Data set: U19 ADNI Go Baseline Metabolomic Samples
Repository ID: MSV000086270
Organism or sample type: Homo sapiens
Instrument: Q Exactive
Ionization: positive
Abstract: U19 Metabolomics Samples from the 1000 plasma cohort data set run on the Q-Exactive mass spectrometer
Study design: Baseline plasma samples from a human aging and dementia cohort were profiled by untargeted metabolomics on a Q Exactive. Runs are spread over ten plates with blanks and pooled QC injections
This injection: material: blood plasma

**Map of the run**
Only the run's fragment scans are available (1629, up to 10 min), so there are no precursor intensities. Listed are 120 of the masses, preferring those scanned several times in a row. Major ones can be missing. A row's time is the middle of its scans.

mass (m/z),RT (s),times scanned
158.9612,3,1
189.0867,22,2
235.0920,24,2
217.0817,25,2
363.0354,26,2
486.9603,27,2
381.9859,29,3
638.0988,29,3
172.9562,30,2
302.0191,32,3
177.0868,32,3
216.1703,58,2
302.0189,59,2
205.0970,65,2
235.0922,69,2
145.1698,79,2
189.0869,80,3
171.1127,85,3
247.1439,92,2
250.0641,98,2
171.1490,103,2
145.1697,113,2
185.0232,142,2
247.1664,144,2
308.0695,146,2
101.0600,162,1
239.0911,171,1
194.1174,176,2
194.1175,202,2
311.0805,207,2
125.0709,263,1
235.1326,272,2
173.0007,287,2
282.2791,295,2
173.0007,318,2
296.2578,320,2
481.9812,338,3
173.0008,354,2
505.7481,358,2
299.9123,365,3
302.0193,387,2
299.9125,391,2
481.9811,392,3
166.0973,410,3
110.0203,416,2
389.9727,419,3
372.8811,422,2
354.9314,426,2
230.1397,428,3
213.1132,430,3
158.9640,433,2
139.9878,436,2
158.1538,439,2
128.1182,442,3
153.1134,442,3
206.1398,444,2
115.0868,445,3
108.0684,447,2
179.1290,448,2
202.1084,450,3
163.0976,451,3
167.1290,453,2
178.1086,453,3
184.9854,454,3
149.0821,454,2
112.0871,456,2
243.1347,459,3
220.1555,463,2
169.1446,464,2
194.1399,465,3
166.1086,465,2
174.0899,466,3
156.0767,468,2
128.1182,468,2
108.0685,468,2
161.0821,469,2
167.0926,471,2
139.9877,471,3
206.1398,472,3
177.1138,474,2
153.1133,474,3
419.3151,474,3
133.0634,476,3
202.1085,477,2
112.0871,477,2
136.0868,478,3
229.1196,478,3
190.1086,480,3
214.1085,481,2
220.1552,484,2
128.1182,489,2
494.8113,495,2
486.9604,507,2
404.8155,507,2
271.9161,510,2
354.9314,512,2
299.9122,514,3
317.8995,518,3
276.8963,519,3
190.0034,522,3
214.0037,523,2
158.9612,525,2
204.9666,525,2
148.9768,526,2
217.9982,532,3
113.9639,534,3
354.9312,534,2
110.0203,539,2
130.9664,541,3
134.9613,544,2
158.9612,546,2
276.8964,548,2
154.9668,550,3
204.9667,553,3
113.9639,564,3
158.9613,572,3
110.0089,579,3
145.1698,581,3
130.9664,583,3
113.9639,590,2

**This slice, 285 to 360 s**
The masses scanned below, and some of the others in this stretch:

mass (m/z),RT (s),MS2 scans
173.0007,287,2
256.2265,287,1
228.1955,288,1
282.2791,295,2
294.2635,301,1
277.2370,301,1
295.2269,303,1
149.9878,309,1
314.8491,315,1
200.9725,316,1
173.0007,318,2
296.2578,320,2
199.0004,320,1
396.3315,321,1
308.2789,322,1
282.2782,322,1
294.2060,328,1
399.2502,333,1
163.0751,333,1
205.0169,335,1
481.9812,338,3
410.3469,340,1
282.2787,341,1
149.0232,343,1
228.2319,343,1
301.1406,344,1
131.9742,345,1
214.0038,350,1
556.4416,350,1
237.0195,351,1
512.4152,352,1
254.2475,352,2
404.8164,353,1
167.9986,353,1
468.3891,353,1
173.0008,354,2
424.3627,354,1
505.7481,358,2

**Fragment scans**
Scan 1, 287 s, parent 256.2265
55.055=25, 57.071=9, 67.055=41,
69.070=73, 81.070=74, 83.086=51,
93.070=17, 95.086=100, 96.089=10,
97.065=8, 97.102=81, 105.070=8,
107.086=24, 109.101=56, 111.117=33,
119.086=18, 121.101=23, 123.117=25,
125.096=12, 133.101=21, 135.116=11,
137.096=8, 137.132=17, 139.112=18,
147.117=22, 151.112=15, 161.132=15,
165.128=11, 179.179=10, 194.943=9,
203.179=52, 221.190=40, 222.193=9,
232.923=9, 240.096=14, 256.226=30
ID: Assigned ions: 97.102 C7H13+, 95.086 C7H11+, 81.070 C6H9+. The ion is C15H30NO2+.

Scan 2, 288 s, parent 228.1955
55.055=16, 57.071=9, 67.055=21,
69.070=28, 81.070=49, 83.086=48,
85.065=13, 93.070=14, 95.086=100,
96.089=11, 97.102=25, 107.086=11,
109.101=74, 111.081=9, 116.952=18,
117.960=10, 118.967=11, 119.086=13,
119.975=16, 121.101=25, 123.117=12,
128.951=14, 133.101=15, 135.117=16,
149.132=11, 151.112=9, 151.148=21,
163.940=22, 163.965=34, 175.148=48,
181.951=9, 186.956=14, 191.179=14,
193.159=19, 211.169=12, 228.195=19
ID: The ion is C13H26NO2+.

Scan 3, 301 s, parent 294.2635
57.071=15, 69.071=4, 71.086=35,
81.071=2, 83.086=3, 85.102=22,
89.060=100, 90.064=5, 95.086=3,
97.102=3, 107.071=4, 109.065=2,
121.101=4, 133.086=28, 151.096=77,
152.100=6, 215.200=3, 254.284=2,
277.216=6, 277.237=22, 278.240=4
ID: Assigned product ions: 151.096 C6H15O4+, 71.086 C5H11+. Ion C15H36NO4+, likely [M+NH4]+ of C15H32O4; structure open. Class: Organooxygen compounds.
Candidates for C15H32O4 [M+NH4]+, with the chance of each:
  2-[2-(2-nonoxyethoxy)ethoxy]ethanol, CCCCCCCCCOCCOCCOCCO (0.49)
  2-[2-[2-(7-methyloctoxy)ethoxy]ethoxy]ethanol, CC(C)CCCCCCOCCOCCOCCO (0.04)
  2-[2-[2-(6-methyloctoxy)ethoxy]ethoxy]ethanol, CCC(C)CCCCCOCCOCCOCCO (0.04)
  other (0.43)

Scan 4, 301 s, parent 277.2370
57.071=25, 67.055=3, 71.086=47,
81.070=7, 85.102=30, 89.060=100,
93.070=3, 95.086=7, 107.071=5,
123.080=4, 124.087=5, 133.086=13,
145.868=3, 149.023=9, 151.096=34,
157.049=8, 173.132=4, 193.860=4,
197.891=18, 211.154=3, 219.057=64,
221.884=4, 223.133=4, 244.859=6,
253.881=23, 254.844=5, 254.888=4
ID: Comes out with scan 3, and together they fit one molecule, C15H32O4, as [M+NH4]+ there and [M+H]+ here. Tentatively 2-[2-(2-nonoxyethoxy)ethoxy]ethanol, CCCCCCCCCOCCOCCOCCO (C15H32O4, [M+H]+). Class: Organooxygen compounds.
Candidates for C15H32O4 [M+H]+, with the chance of each:
  2-[2-(2-nonoxyethoxy)ethoxy]ethanol, CCCCCCCCCOCCOCCOCCO (0.59)
  other (0.41)

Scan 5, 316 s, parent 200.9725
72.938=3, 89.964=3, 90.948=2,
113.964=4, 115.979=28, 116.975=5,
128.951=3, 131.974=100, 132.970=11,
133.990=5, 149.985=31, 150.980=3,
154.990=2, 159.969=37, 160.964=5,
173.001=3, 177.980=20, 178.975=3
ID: Reads as inorganic or metal-containing ion.

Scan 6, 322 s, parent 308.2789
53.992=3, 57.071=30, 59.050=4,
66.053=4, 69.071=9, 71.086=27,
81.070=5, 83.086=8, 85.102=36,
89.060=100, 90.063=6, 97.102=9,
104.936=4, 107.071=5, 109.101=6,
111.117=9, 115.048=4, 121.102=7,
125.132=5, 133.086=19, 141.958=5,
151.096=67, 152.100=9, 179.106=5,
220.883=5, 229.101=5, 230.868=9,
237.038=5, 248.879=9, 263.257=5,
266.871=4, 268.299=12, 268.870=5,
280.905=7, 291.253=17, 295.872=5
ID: Fragments: 291.253 C16H35O4+, 151.096 C6H15O4+, 85.102 C6H13+, 71.086 C5H11+, 69.071 C5H9+, 57.071 C4H9+. Ion C16H38NO4+, likely [M+NH4]+ of C16H34O4; structure open. Class: Organooxygen compounds.
Candidates for C16H34O4 [M+NH4]+, with the chance of each:
  2-[2-(2-decoxyethoxy)ethoxy]ethanol, CCCCCCCCCCOCCOCCOCCO (0.49)
  2-[2-[2-(8-methylnonoxy)ethoxy]ethoxy]ethanol, CC(C)CCCCCCCOCCOCCOCCO (0.14)
  2-[2-[2-(3-methylnonoxy)ethoxy]ethoxy]ethanol, CCCCCCC(C)CCOCCOCCOCCO (0.06)
  2-[2-[2-(7-methylnonoxy)ethoxy]ethoxy]ethanol, CCC(C)CCCCCCOCCOCCOCCO (0.04)
  other (0.27)

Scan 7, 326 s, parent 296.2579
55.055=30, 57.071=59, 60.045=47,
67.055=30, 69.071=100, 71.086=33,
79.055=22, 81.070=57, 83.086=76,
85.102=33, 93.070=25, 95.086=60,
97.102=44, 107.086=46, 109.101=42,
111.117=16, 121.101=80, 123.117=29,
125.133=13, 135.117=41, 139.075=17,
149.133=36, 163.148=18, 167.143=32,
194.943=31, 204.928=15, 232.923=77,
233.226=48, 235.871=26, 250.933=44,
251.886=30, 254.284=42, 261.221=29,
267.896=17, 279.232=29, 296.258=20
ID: Fragments: 121.101 C9H13+, 83.086 C6H11+, 69.071 C5H9+. The ion is C18H34NO2+.

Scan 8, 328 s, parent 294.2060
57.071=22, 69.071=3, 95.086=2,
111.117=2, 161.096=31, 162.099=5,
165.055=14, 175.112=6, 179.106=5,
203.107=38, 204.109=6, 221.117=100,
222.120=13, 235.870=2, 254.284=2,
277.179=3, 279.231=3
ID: Assigned product ions: 221.117 C13H17O3+, 179.106 C11H15O2+, 175.112 C12H15O+, 165.055 C9H9O3+, 161.096 C11H13O+, 57.071 C4H9+. The ion is C17H28NO3+.

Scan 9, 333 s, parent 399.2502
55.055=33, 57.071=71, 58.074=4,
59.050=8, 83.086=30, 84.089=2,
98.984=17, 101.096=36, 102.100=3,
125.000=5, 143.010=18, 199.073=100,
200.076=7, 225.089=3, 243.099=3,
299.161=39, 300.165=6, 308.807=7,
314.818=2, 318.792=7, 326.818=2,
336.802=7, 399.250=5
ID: Fragment formulas: 199.073 C6H16O5P+, 57.071 C4H9+. Best structure, with high confidence: Tri(butoxyethyl)phosphate, CCCCOCCOP(=O)(OCCOCCCC)OCCOCCCC (C18H39O7P, [M+H]+). Class: Organic phosphoric acids and derivatives.
Candidates for C18H39O7P [M+H]+, with the chance of each:
  Tri(butoxyethyl)phosphate, CCCCOCCOP(=O)(OCCOCCCC)OCCOCCCC (0.96)
  other (0.04)

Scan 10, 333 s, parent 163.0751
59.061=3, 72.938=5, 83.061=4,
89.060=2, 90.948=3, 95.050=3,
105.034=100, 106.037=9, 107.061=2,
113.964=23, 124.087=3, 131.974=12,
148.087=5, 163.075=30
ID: The ion is C10H11O2+. May be an in-source fragment.

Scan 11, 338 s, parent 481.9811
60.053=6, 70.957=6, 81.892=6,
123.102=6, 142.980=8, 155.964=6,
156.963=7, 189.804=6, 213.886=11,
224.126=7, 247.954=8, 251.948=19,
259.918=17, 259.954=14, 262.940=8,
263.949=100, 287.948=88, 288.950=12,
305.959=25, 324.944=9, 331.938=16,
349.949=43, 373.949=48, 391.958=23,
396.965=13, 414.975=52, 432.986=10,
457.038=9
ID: Reads as inorganic or metal-containing ion.

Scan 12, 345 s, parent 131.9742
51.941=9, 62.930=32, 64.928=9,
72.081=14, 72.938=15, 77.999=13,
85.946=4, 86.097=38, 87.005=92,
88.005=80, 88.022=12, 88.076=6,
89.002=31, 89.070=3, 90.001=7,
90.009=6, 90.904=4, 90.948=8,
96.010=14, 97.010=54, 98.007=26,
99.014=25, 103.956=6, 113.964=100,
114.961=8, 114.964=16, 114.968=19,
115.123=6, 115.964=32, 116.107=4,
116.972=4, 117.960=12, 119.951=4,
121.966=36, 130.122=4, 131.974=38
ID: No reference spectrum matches. Formula: undetermined. Precursor loses H2O to 113.964.

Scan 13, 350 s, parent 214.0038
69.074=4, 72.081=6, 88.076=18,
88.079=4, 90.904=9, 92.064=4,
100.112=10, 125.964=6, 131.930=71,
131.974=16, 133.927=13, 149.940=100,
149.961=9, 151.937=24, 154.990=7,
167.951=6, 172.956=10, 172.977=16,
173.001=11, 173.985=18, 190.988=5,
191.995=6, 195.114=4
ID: Reads as inorganic or metal-containing ion.

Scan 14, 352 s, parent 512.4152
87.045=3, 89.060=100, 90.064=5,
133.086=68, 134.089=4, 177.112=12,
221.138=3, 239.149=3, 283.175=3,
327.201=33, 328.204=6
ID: Ion C26H58NO8+, likely [M+NH4]+ of C26H54O8; structure open. Class: Organooxygen compounds.

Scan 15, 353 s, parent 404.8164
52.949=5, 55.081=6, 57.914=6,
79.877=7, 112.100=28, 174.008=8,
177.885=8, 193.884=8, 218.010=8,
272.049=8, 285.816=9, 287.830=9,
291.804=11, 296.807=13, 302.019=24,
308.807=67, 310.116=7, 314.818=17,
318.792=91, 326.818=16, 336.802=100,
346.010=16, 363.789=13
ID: Reads as inorganic or metal-containing ion.

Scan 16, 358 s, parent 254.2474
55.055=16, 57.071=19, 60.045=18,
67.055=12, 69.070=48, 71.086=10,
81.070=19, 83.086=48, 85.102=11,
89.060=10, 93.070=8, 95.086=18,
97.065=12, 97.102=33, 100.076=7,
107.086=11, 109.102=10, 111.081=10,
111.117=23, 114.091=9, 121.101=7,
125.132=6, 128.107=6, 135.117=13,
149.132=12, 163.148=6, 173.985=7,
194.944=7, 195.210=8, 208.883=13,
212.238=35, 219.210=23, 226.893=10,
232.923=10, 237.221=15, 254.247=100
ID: Fragments: 212.238 C14H30N+, 97.102 C7H13+, 83.086 C6H11+, 69.070 C5H9+. The ion is C16H32NO+.

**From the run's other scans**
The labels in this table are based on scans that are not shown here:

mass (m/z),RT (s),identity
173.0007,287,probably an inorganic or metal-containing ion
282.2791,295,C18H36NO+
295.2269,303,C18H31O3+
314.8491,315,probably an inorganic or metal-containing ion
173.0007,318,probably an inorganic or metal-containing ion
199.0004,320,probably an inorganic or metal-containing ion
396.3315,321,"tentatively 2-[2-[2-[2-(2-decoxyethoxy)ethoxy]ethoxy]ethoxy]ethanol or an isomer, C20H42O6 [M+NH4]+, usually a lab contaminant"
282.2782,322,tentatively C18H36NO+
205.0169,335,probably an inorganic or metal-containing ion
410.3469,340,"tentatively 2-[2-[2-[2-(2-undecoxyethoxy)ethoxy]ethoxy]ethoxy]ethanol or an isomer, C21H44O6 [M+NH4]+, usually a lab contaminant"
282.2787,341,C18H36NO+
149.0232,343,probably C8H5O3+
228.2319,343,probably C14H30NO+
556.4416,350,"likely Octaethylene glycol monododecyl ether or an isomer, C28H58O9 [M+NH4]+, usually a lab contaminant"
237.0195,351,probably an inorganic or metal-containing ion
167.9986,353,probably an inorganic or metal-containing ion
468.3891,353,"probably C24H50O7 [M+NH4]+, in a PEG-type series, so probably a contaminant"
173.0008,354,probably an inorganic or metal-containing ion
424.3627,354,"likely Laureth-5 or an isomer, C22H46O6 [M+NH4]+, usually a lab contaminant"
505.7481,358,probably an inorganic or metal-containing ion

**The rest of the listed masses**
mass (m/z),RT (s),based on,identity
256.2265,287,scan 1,C15H30NO2+
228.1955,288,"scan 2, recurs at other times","C13H26NO2+ (perhaps background, or a peak's tail)"
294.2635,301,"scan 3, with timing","probably [M+NH4]+ of the molecule that gives 277.2370 (tentatively 2-[2-(2-nonoxyethoxy)ethoxy]ethanol), usually a lab contaminant"
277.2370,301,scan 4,"tentatively 2-[2-(2-nonoxyethoxy)ethoxy]ethanol, C15H32O4 [M+H]+, usually a lab contaminant"
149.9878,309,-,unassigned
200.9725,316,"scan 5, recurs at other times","probably an inorganic or metal-containing ion (perhaps background, or a peak's tail)"
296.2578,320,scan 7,C18H34NO2+
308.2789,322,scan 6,probably C16H34O4 [M+NH4]+
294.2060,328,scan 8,C17H28NO3+
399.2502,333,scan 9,"Tri(butoxyethyl)phosphate, C18H39O7P [M+H]+, usually a lab contaminant"
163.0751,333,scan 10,C10H11O2+
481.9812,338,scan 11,probably an inorganic or metal-containing ion
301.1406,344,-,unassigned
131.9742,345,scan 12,unassigned
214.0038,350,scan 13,probably an inorganic or metal-containing ion
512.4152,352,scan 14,"probably C26H54O8 [M+NH4]+, in a PEG-type series, so probably a contaminant"
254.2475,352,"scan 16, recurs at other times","C16H32NO+ (perhaps background, or a peak's tail)"
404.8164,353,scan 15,probably an inorganic or metal-containing ion

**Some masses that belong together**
- At 301 s, 2 masses probably come from one molecule, tentatively 2-[2-(2-nonoxyethoxy)ethoxy]ethanol (C15H32O4), usually a lab contaminant: 277.2370 [M+H]+ and 294.2635 [M+NH4]+.